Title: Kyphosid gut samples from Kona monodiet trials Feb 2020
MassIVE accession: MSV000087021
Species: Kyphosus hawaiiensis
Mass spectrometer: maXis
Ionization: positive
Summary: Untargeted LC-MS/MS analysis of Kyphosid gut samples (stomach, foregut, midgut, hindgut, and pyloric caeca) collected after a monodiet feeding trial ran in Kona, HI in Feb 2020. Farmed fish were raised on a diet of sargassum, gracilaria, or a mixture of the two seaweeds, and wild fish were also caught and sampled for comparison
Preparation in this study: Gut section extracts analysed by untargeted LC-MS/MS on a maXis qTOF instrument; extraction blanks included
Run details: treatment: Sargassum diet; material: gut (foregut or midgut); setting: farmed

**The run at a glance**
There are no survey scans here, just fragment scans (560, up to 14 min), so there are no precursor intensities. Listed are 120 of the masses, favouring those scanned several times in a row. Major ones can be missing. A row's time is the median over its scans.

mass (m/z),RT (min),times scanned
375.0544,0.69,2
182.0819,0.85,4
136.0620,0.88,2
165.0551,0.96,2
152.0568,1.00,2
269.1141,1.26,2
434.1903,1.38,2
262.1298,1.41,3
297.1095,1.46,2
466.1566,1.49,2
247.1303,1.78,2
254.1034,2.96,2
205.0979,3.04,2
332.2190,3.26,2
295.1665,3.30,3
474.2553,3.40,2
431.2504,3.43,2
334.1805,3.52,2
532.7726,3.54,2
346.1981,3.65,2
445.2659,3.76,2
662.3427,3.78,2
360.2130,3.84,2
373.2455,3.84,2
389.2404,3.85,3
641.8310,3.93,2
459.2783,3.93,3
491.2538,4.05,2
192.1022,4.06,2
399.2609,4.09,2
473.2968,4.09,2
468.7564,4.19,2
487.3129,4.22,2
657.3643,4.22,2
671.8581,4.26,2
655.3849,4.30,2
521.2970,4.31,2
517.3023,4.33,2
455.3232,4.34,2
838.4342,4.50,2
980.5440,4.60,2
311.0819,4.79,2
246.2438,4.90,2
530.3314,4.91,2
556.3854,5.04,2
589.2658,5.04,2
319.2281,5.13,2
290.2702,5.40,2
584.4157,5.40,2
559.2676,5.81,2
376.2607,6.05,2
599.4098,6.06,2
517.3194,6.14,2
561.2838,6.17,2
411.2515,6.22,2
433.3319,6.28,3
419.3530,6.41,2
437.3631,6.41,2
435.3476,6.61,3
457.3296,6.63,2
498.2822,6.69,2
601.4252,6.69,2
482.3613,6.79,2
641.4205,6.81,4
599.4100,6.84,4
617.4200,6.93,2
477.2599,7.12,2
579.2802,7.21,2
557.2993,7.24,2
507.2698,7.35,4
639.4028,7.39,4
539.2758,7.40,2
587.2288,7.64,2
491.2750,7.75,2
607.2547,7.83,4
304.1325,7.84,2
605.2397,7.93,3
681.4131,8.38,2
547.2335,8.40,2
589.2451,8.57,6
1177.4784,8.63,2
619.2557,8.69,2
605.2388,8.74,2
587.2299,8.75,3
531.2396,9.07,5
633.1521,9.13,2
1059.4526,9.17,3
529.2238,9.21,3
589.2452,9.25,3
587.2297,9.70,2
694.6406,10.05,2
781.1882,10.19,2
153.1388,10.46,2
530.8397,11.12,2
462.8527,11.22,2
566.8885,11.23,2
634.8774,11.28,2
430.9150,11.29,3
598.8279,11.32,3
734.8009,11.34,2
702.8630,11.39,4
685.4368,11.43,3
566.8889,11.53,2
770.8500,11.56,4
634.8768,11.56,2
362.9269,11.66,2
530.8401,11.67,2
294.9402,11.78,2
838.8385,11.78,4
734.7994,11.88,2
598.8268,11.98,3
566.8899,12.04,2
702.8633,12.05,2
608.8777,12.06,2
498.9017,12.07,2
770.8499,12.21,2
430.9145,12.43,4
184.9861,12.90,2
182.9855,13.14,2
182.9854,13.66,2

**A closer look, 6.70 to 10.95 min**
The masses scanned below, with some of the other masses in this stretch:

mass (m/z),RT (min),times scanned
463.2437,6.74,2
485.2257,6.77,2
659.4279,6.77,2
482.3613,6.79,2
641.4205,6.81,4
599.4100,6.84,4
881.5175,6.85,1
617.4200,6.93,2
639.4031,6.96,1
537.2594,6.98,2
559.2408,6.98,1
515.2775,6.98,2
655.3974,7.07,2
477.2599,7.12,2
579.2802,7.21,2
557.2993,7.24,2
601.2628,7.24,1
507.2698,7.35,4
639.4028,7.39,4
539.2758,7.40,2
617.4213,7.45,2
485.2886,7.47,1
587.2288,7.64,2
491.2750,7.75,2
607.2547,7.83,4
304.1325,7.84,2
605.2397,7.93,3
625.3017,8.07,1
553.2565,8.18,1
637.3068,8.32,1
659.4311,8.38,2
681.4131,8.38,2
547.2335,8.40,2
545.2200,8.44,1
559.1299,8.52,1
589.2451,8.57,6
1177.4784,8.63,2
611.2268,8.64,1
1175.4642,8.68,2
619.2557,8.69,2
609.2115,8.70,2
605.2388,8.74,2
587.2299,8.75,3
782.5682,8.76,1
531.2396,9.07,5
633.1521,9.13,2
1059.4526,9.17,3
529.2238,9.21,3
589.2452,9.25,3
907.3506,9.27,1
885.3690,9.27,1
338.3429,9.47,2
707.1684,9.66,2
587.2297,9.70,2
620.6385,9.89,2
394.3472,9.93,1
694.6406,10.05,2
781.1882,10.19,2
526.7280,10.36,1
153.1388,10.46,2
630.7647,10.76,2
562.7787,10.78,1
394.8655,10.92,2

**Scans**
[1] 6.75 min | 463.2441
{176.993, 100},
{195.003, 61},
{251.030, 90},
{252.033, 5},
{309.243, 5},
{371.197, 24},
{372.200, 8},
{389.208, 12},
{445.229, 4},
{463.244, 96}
A weak lead: LPG O-14:1, C20H41O8P, [M+Na]+.
Peaks: m/z 176.993 C3H7NaO5P+ | m/z 195.003 C3H9NaO6P+ | m/z 309.243 C19H33O3+ | m/z 463.244 C20H41NaO8P+ (precursor)

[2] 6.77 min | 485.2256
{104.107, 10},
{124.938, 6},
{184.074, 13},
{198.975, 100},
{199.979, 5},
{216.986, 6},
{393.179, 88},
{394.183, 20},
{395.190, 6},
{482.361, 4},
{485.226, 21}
Elutes with scan 1, and the two masses fit one molecule, C20H41O8P, as [M+Na]+ there and [M+2Na-H]+ here. Without that clue: Ranked ion formulas (unconfirmed): C21H33N4O9+, score 0.14. Fragments with one fitting formula: 104.107 C5H14NO+.

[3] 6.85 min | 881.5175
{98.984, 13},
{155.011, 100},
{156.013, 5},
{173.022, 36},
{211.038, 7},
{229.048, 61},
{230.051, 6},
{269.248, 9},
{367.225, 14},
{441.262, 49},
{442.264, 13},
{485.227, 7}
A weak lead: LPG O-14:1, C20H41O8P, [2M+H]+. This ion alone may not settle the call.
Peaks: m/z 98.984 H4O4P+ | m/z 155.011 C3H8O5P+ | m/z 173.022 C3H10O6P+ | m/z 211.038 C13H7O3+ | m/z 229.048 C6H14O7P+ | m/z 269.248 C17H33O2+ | m/z 485.227 C17H43O11P2+

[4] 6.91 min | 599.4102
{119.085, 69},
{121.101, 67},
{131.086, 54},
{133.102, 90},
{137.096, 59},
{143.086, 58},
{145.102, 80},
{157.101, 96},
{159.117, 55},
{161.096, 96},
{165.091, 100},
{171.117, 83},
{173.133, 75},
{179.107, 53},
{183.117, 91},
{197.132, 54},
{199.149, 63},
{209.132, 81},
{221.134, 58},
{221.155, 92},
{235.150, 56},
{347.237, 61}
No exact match. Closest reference: Alloxanthin, CC(C#CC1=C(C)CC(O)CC1(C)C)=CC=CC(C)=CC=CC=C(C)C=CC=C(C)C#CC1=C(C)CC(O)CC1(C)C ([M+H]+ 565.4040), shifted by +34.0055 (+H2O2). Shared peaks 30, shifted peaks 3. Formula C40H54O4, [M+H]+. The link is tentative.
Peaks: m/z 119.085 C9H11+ | m/z 121.101 C9H13+ | m/z 131.086 C10H11+ | m/z 133.102 C10H13+ | m/z 143.086 C11H11+ | m/z 145.102 C11H13+ | m/z 157.101 C12H13+ | m/z 159.117 C12H15+ | m/z 165.091 C10H13O2+ | m/z 171.117 C13H15+ | m/z 173.133 C13H17+ | m/z 179.107 C11H15O2+ | m/z 183.117 C14H15+ | m/z 197.132 C15H17+ | m/z 199.149 C15H19+ | m/z 209.132 C16H17+ | m/z 221.155 C14H21O2+

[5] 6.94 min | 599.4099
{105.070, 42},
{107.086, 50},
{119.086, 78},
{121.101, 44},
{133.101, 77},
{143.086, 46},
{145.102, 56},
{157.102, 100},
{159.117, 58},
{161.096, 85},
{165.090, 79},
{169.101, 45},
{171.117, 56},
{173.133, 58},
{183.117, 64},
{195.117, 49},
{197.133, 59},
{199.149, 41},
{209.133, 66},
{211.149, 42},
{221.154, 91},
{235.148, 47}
Ion formula C40H55O4+; adduct and structure open. Likely class: Prenol lipids.
Peaks: m/z 105.070 C8H9+ | m/z 107.086 C8H11+ | m/z 119.086 C9H11+ | m/z 121.101 C9H13+ | m/z 133.101 C10H13+ | m/z 143.086 C11H11+ | m/z 145.102 C11H13+ | m/z 157.102 C12H13+ | m/z 159.117 C12H15+ | m/z 161.096 C11H13O+ | m/z 165.090 C10H13O2+ | m/z 169.101 C13H13+ | m/z 171.117 C13H15+ | m/z 173.133 C13H17+ | m/z 183.117 C14H15+ | m/z 195.117 C15H15+ | m/z 197.133 C15H17+ | m/z 209.133 C16H17+ | m/z 221.154 C14H21O2+ | m/z 235.148 C18H19+

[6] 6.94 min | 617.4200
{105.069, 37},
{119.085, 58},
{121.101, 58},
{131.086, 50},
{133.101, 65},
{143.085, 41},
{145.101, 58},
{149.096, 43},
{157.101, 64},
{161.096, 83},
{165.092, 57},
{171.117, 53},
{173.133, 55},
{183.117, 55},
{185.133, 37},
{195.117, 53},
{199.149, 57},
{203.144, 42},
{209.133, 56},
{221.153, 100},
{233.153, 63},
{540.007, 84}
C40H57O5+; most likely C40H56O5 as [M+H]+. No structure assigned. Likely class: Prenol lipids.
Peaks: m/z 119.085 C9H11+ | m/z 121.101 C9H13+ | m/z 131.086 C10H11+ | m/z 133.101 C10H13+ | m/z 143.085 C11H11+ | m/z 145.101 C11H13+ | m/z 149.096 C10H13O+ | m/z 157.101 C12H13+ | m/z 161.096 C11H13O+ | m/z 165.092 C10H13O2+ | m/z 171.117 C13H15+ | m/z 183.117 C14H15+ | m/z 185.133 C14H17+ | m/z 195.117 C15H15+ | m/z 199.149 C15H19+ | m/z 203.144 C14H19O+ | m/z 209.133 C16H17+ | m/z 221.153 C14H21O2+ | m/z 233.153 C15H21O2+

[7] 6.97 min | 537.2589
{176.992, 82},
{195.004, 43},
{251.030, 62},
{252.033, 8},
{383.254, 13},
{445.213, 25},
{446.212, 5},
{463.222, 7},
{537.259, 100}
C26H43NaO8P+; most likely C26H43O8P as [M+Na]+. No structure assigned.
Peaks: m/z 176.992 C3H7NaO5P+ | m/z 195.004 C3H9NaO6P+ | m/z 251.030 C6H13NaO7P+ | m/z 537.259 C26H43NaO8P+ (precursor)

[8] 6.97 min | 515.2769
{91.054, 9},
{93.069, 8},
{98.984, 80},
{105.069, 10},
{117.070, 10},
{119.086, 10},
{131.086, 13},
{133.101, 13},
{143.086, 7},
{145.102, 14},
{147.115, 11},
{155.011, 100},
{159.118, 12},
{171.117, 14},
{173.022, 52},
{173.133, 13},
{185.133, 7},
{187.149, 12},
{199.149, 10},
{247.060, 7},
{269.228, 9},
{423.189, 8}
Comes out with scan 7, and the two masses fit one molecule, C26H43O8P, as [M+Na]+ there and [M+H]+ here. The ion is then C26H44O8P+.
Peaks: m/z 91.054 C7H7+ | m/z 93.069 C7H9+ | m/z 98.984 H4O4P+ | m/z 105.069 C8H9+ | m/z 117.070 C9H9+ | m/z 119.086 C9H11+ | m/z 131.086 C10H11+ | m/z 133.101 C10H13+ | m/z 143.086 C11H11+ | m/z 155.011 C3H8O5P+ | m/z 159.118 C12H15+ | m/z 171.117 C13H15+ | m/z 173.022 C3H10O6P+ | m/z 173.133 C13H17+ | m/z 185.133 C14H17+ | m/z 199.149 C15H19+ | m/z 247.060 C13H11O5+ | m/z 269.228 C20H29+

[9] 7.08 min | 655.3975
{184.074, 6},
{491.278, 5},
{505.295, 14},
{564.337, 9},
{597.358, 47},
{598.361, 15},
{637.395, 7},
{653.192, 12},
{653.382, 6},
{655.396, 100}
Ranked ion formulas (unconfirmed): C40H56NaO6+, score 0.09.

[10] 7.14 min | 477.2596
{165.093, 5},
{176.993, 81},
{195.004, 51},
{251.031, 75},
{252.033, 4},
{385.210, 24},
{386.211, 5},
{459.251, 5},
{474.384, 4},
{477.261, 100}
A weak lead: LPG O-15:1, C21H43O8P, [M+Na]+.

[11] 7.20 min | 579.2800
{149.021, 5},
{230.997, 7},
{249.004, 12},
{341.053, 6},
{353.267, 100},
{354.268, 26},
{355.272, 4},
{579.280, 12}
Probably SQMG 16:0, C25H48O11S, as [M+Na]+.
Peaks: m/z 230.997 C8H7O6S+ | m/z 249.004 C6H10NaO7S+ | m/z 579.280 C25H48NaO11S+ (precursor)

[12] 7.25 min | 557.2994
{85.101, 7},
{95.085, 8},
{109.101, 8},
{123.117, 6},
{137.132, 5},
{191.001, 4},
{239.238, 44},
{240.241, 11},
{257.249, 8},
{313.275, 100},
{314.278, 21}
Elutes with scan 11, and the two masses fit one molecule, C25H48O11S, as [M+Na]+ there and [M+H]+ here. That would make the ion C25H49O11S+.

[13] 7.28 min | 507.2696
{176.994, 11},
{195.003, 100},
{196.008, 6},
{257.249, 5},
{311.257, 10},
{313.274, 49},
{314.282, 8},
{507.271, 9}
Probably LPG 16:0, C22H45O9P, as [M+Na]+.
Peaks: m/z 195.003 C3H9NaO6P+ | m/z 257.249 C16H33O2+ | m/z 313.274 C19H37O3+ | m/z 507.271 C22H45NaO9P+ (precursor)

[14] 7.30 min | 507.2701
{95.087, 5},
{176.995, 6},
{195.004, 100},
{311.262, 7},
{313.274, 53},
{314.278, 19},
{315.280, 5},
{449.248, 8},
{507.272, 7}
Probably LPG 16:0, C22H45O9P, as [M+Na]+.
Peaks: m/z 313.274 C19H37O3+ | m/z 507.272 C22H45NaO9P+ (precursor)

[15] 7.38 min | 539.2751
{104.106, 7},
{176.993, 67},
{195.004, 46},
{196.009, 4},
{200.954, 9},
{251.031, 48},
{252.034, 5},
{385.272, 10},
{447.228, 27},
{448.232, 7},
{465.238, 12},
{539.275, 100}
Tentative composition C26H45NaO8P+.
Peaks: m/z 176.993 C3H7NaO5P+ | m/z 195.004 C3H9NaO6P+ | m/z 539.275 C26H45NaO8P+ (precursor)

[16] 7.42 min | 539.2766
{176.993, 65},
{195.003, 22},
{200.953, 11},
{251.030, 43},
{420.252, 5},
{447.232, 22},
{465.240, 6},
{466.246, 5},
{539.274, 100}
Tentative composition C26H45NaO8P+.
Peaks: m/z 176.993 C3H7NaO5P+ | m/z 195.003 C3H9NaO6P+ | m/z 465.240 C25H38O6P+ | m/z 539.274 C26H45NaO8P+ (precursor)

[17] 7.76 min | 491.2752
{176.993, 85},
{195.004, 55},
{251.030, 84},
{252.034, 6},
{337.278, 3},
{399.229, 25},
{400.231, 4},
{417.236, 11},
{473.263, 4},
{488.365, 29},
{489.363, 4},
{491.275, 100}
Ion formula C22H45NaO8P+; adduct and structure open.
Peaks: m/z 195.004 C3H9NaO6P+ | m/z 417.236 C19H39NaO6P+ | m/z 473.263 C22H43NaO7P+ | m/z 491.275 C22H45NaO8P+ (precursor)

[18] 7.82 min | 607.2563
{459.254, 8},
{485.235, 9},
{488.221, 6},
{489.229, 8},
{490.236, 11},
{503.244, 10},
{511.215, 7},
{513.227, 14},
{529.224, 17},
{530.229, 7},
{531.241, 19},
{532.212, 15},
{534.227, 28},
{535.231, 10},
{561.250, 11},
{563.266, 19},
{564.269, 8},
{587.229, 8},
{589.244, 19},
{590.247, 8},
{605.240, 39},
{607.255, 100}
C35H35N4O6+; most likely C35H34N4O6 as [M+H]+. No structure assigned. Likely class: Tetrapyrroles and derivatives.
Peaks: m/z 488.221 C33H30NO3+ | m/z 490.236 C33H32NO3+ | m/z 511.215 C33H27N4O2+ | m/z 529.224 C33H29N4O3+ | m/z 531.241 C33H31N4O3+ | m/z 532.212 C34H30NO5+ | m/z 534.227 C34H32NO5+ | m/z 561.250 C34H33N4O4+ | m/z 563.266 C34H35N4O4+ | m/z 589.244 C35H33N4O5+ | m/z 607.255 C35H35N4O6+ (precursor)
Structure candidates for C35H34N4O6 [M+H]+, most likely first: C=Cc1c(C)c2cc3nc(cc4[nH]c(cc5nc(cc1[nH]2)C(C)=C5CCC(=O)O)c(C)c4C=CC(=O)O)C(CCC(=O)O)=C3C 0.29 | C=CC1=C(C)C2=NC1=CC1=NC(=CC3=NC(=C(CC(=O)OC)C4=NC(=C2)C(C)=C4CCC(=O)O)C(C(=O)O)=C3C)C(CC)=C1C (in silico) 0.05 | none of these 0.66

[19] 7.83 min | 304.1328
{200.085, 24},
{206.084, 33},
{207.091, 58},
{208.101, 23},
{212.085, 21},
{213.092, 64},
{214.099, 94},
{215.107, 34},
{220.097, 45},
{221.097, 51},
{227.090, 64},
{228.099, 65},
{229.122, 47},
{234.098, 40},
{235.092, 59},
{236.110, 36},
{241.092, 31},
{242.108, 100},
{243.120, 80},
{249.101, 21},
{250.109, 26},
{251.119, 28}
Likely calcium adduct ion: CaC12H23N3O2Na+.

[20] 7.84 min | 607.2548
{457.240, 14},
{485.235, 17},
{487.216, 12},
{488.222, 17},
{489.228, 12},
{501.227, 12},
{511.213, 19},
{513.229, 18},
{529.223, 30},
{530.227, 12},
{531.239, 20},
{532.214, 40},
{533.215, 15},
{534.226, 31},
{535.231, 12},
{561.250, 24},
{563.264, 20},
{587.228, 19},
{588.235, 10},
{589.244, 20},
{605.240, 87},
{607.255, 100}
C35H35N4O6+; most likely C35H34N4O6 as [M+H]+. No structure assigned. Likely class: Tetrapyrroles and derivatives.
Peaks: m/z 485.235 C32H29N4O+ | m/z 487.216 C33H29NO3+• | m/z 488.222 C33H30NO3+ | m/z 529.223 C33H29N4O3+ | m/z 531.239 C33H31N4O3+ | m/z 532.214 C34H30NO5+ | m/z 534.226 C34H32NO5+ | m/z 561.250 C34H33N4O4+ | m/z 563.264 C34H35N4O4+ | m/z 588.235 C35H32N4O5+• | m/z 589.244 C35H33N4O5+ | m/z 607.255 C35H35N4O6+ (precursor)
Structure candidates for C35H34N4O6 [M+H]+, most likely first: C=Cc1c(C)c2cc3nc(cc4[nH]c(cc5nc(cc1[nH]2)C(C)=C5CCC(=O)O)c(C)c4C=CC(=O)O)C(CCC(=O)O)=C3C 0.29 | C=CC1=C(C)C2=NC1=CC1=NC(=CC3=NC(=C(CC(=O)OC)C4=NC(=C2)C(C)=C4CCC(=O)O)C(C(=O)O)=C3C)C(CC)=C1C (in silico) 0.05 | none of these 0.66

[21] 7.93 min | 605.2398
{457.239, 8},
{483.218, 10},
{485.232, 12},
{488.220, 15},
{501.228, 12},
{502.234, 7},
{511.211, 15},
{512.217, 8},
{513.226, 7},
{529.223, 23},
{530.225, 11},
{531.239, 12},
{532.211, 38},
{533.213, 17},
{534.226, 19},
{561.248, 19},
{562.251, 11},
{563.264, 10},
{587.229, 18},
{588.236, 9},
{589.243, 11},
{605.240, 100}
C35H33N4O6+; most likely C35H32N4O6 as [M+H]+. No structure assigned. Likely class: Tetrapyrroles and derivatives.
Peaks: m/z 512.217 C30H30N3O5+ | m/z 529.223 C33H29N4O3+ | m/z 531.239 C33H31N4O3+ | m/z 532.211 C34H30NO5+ | m/z 534.226 C34H32NO5+ | m/z 561.248 C34H33N4O4+ | m/z 587.229 C35H31N4O5+ | m/z 588.236 C35H32N4O5+• | m/z 605.240 C35H33N4O6+ (precursor)
Structure candidates for C35H32N4O6 [M+H]+, most likely first: C=Cc1c(C)c2cc3nc(c4c5[nH]c(cc6nc(cc1[nH]2)C(C)=C6CC)c(C)c5C(=O)C4(O)C(=O)OC)C(C=CC(=O)O)=C3C 0.16 | C=CC1=C(C)C2=CC3=NC(=CC4=NC(=CC5=NC(=CC1=N2)C(C)=C5CCC(=O)O)C(CCC(=O)O)=C4C)C(C)=C3C=CC(=O)O (in silico) 0.08 | none of these 0.76

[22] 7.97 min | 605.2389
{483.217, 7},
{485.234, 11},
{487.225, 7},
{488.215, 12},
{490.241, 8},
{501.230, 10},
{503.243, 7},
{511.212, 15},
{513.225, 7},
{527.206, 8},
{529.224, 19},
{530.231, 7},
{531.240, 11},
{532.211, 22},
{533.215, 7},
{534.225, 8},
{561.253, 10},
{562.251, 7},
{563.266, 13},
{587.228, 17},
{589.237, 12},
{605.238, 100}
C35H33N4O6+; most likely C35H32N4O6 as [M+H]+. No structure assigned. Likely class: Tetrapyrroles and derivatives.
Peaks: m/z 501.230 C32H29N4O2+ | m/z 503.243 C32H31N4O2+ | m/z 527.206 C33H27N4O3+ | m/z 529.224 C33H29N4O3+ | m/z 531.240 C33H31N4O3+ | m/z 532.211 C34H30NO5+ | m/z 534.225 C34H32NO5+ | m/z 587.228 C35H31N4O5+ | m/z 605.238 C35H33N4O6+ (precursor)
Structure candidates for C35H32N4O6 [M+H]+, most likely first: C=Cc1c(C)c2cc3nc(c4c5[nH]c(cc6nc(cc1[nH]2)C(C)=C6CC)c(C)c5C(=O)C4(O)C(=O)OC)C(C=CC(=O)O)=C3C 0.16 | C=CC1=C(C)C2=CC3=NC(=CC4=NC(=CC5=NC(=CC1=N2)C(C)=C5CCC(=O)O)C(CCC(=O)O)=C4C)C(C)=C3C=CC(=O)O (in silico) 0.08 | none of these 0.76

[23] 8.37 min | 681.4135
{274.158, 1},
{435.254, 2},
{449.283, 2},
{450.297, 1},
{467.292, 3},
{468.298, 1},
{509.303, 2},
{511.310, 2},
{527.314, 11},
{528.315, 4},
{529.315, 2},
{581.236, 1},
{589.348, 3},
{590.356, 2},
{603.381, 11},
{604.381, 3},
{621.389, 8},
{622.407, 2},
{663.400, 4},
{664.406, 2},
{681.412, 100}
Likely Fucoxanthin, CC(=O)OC1CC(C)(C)C(=C=CC(C)=CC=CC(C)=CC=CC=C(C)C=CC=C(C)C(=O)CC23OC2(C)CC(O)CC3(C)C)C(C)(O)C1 (C42H58O6, [M+Na]+). Likely class: Prenol lipids.
Peaks: m/z 435.254 C28H35O4+ | m/z 450.297 C26H42O6+• | m/z 589.348 C35H50NaO6+ | m/z 590.356 C35H51NaO6+• | m/z 621.389 C40H54NaO4+ | m/z 663.400 C42H56NaO5+ | m/z 681.412 C42H58NaO6+ (precursor)
Structure candidates for C42H58O6 [M+Na]+, most likely first: Fucoxanthin, CC(=O)OC1CC(C)(C)C(=C=CC(C)=CC=CC(C)=CC=CC=C(C)C=CC=C(C)C(=O)CC23OC2(C)CC(O)CC3(C)C)C(C)(O)C1 0.80 | CC(=O)OC1CC(C)(C)C2(C=CC(C)=CC=CC(C)=CC=CC=C(C)C=CC=C(C)C(=O)CC34OC3(C)CC(O)CC4(C)C)OC2(C)C1 0.03 | none of these 0.17

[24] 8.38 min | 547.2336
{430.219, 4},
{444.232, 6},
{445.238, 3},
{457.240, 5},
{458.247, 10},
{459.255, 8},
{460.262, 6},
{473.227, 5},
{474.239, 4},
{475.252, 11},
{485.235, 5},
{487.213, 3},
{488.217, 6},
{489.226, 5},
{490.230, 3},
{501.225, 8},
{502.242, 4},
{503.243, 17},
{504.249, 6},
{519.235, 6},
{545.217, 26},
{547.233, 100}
Mass differences fit CO to 519.235, CO2 to 503.243, CH2O2 to 501.225.

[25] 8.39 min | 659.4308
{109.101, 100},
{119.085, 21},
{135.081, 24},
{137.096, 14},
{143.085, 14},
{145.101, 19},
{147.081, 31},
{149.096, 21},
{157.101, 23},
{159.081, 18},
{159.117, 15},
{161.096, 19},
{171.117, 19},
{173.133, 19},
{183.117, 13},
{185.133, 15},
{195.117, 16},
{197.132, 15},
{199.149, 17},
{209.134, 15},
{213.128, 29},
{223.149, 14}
Elutes with scan 23, and the two masses fit one molecule, C42H58O6, as [M+Na]+ there and [M+H]+ here. Putatively Fucoxanthin (C42H58O6, [M+H]+): C12(C)CC(O)CC(C)(C)C1(CC(=O)C(C)=CC=CC(C)=CC=CC=C(C)C=CC=C(C)C=C=C1C(C)(C)CC(OC(C)=O)CC1(C)O)O2. Compound class: Lipids and lipid-like molecules > Prenol lipids.
Peaks: m/z 109.101 C8H13+ | m/z 119.085 C9H11+ | m/z 135.081 C9H11O+ | m/z 137.096 C9H13O+ | m/z 143.085 C11H11+ | m/z 145.101 C11H13+ | m/z 147.081 C10H11O+ | m/z 149.096 C10H13O+ | m/z 157.101 C12H13+ | m/z 159.081 C11H11O+ | m/z 159.117 C12H15+ | m/z 161.096 C11H13O+ | m/z 171.117 C13H15+ | m/z 173.133 C13H17+ | m/z 183.117 C14H15+ | m/z 185.133 C14H17+ | m/z 195.117 C15H15+ | m/z 197.132 C15H17+ | m/z 199.149 C15H19+ | m/z 209.134 C16H17+ | m/z 213.128 C15H17O+ | m/z 223.149 C17H19+

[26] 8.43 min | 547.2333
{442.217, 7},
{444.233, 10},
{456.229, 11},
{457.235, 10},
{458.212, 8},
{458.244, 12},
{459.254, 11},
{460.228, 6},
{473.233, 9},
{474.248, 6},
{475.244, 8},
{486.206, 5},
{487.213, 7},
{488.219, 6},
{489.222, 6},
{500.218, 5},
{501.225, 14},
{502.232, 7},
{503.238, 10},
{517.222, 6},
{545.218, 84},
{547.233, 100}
Ranked ion formulas (unconfirmed): C31H32N4NaO4+, score 0.11. Mass differences fit CH2O2 to 501.225, C2H2O3 to 473.233.

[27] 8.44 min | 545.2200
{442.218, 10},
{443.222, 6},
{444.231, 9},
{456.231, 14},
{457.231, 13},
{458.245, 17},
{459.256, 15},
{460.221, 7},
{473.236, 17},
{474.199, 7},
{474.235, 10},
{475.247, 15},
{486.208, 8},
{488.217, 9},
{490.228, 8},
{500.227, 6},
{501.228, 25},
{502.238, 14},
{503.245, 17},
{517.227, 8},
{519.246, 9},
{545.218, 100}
Mass differences fit CO2 to 501.228.

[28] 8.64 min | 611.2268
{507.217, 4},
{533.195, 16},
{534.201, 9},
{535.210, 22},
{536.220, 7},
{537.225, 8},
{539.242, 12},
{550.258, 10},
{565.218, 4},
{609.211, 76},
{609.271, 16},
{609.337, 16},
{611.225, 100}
Tentative composition C35H32N4NaO5+. This ion alone may not settle the call.

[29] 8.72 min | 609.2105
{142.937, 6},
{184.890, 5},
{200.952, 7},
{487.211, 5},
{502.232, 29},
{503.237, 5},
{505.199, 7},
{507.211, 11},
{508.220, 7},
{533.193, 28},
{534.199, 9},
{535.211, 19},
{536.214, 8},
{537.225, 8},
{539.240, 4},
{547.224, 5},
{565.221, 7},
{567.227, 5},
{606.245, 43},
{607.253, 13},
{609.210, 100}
Mass differences fit CO2 to 565.221, C2H2O3 to 535.211.

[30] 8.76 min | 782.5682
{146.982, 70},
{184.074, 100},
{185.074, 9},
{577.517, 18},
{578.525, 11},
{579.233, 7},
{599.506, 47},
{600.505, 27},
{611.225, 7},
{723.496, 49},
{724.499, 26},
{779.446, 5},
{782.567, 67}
Ion formula C42H82NNaO8P+; adduct and structure open. Likely class: Glycerophospholipids.
Peaks: m/z 146.982 C2H5NaO4P+ | m/z 599.506 C39H67O4+ | m/z 723.496 C39H73NaO8P+ | m/z 782.567 C42H82NNaO8P+ (precursor)

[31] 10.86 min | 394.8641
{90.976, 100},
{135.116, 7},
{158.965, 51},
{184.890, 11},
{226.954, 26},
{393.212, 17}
Likely inorganic or metal-containing ion.

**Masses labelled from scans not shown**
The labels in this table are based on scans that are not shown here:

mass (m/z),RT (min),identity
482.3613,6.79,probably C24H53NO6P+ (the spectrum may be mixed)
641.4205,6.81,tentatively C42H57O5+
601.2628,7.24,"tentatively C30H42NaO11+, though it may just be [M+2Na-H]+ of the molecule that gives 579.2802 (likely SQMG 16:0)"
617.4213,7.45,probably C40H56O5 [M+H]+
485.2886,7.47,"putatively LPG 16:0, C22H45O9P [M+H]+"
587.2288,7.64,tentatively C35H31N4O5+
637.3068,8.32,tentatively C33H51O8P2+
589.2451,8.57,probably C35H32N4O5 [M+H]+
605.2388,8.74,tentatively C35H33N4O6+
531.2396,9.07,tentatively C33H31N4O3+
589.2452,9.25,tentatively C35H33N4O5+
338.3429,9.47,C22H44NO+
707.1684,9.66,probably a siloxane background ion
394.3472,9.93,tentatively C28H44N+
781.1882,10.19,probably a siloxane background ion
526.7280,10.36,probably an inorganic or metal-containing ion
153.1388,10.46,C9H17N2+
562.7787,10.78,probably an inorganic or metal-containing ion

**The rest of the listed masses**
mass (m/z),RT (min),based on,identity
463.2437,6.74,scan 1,"tentatively LPG O-14:1, C20H41O8P [M+Na]+"
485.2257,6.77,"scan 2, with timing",probably [M+2Na-H]+ of the molecule that gives 463.2437 (tentatively LPG O-14:1)
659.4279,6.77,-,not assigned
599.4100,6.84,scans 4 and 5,probably C40H54O4 [M+H]+
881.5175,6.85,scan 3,"tentatively LPG O-14:1, C20H41O8P [2M+H]+"
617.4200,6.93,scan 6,probably C40H56O5 [M+H]+
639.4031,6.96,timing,probably [M+Na]+ of the molecule that gives 617.4200 (C40H56O5)
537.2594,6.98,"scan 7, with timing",probably [M+Na]+ of the molecule that gives 515.2775 (C26H43O8P)
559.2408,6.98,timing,probably [M+2Na-H]+ of the molecule that gives 515.2775 (C26H43O8P)
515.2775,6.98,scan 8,probably C26H43O8P [M+H]+
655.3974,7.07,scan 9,not assigned
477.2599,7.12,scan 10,"tentatively LPG O-15:1, C21H43O8P [M+Na]+"
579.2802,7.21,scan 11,"likely SQMG 16:0, C25H48O11S [M+Na]+"
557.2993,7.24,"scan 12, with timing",probably [M+H]+ of the molecule that gives 579.2802 (likely SQMG 16:0)
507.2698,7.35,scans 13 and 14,"likely LPG 16:0, C22H45O9P [M+Na]+"
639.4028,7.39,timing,probably [M+Na]+ of the molecule that gives 617.4213 (C40H56O5)
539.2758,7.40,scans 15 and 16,tentatively C26H45NaO8P+
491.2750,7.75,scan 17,C22H45NaO8P+
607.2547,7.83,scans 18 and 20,probably C35H34N4O6 [M+H]+
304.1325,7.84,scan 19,probably a calcium adduct ion
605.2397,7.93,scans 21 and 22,probably C35H32N4O6 [M+H]+
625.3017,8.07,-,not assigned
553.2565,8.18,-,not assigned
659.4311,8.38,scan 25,"putatively Fucoxanthin, C42H58O6 [M+H]+"
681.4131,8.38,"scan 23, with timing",probably [M+Na]+ of the molecule that gives 659.4311 (putatively Fucoxanthin)
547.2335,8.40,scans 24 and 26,not assigned
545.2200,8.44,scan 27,not assigned
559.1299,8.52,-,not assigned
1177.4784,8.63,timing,probably [2M+H]+ of the molecule that gives 589.2451 (C35H32N4O5)
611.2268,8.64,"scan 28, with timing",probably [M+Na]+ of the molecule that gives 589.2451 (C35H32N4O5)
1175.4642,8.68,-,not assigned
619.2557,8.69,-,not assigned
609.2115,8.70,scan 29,not assigned
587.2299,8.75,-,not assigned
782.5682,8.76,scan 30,C42H82NNaO8P+
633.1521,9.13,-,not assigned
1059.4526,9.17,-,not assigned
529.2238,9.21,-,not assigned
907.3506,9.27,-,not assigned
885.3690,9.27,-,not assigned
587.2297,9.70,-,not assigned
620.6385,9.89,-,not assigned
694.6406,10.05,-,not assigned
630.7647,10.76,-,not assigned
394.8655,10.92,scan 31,probably an inorganic or metal-containing ion

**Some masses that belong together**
- At 6.74 min, 2 masses probably come from one molecule, tentatively LPG O-14:1 (C20H41O8P): 463.2437 [M+Na]+ and 485.2257 [M+2Na-H]+.
- At 6.93 min, 2 masses probably come from one molecule, C40H56O5: 617.4200 [M+H]+ and 639.4031 [M+Na]+.
- At 6.98 min, 3 masses probably come from one molecule, C26H43O8P: 515.2775 [M+H]+, 537.2594 [M+Na]+ and 559.2408 [M+2Na-H]+.
- At 7.21 min, 2 masses probably come from one molecule, likely SQMG 16:0 (C25H48O11S): 579.2802 [M+Na]+ and 557.2993 [M+H]+.
- At 7.45 min, 2 masses probably come from one molecule, C40H56O5: 617.4213 [M+H]+ and 639.4028 [M+Na]+.
- At 8.38 min, 2 masses probably come from one molecule, putatively Fucoxanthin (C42H58O6): 659.4311 [M+H]+ and 681.4131 [M+Na]+.
- At 8.57 min, 3 masses probably come from one molecule, C35H32N4O5: 589.2451 [M+H]+, 611.2268 [M+Na]+ and 1177.4784 [2M+H]+.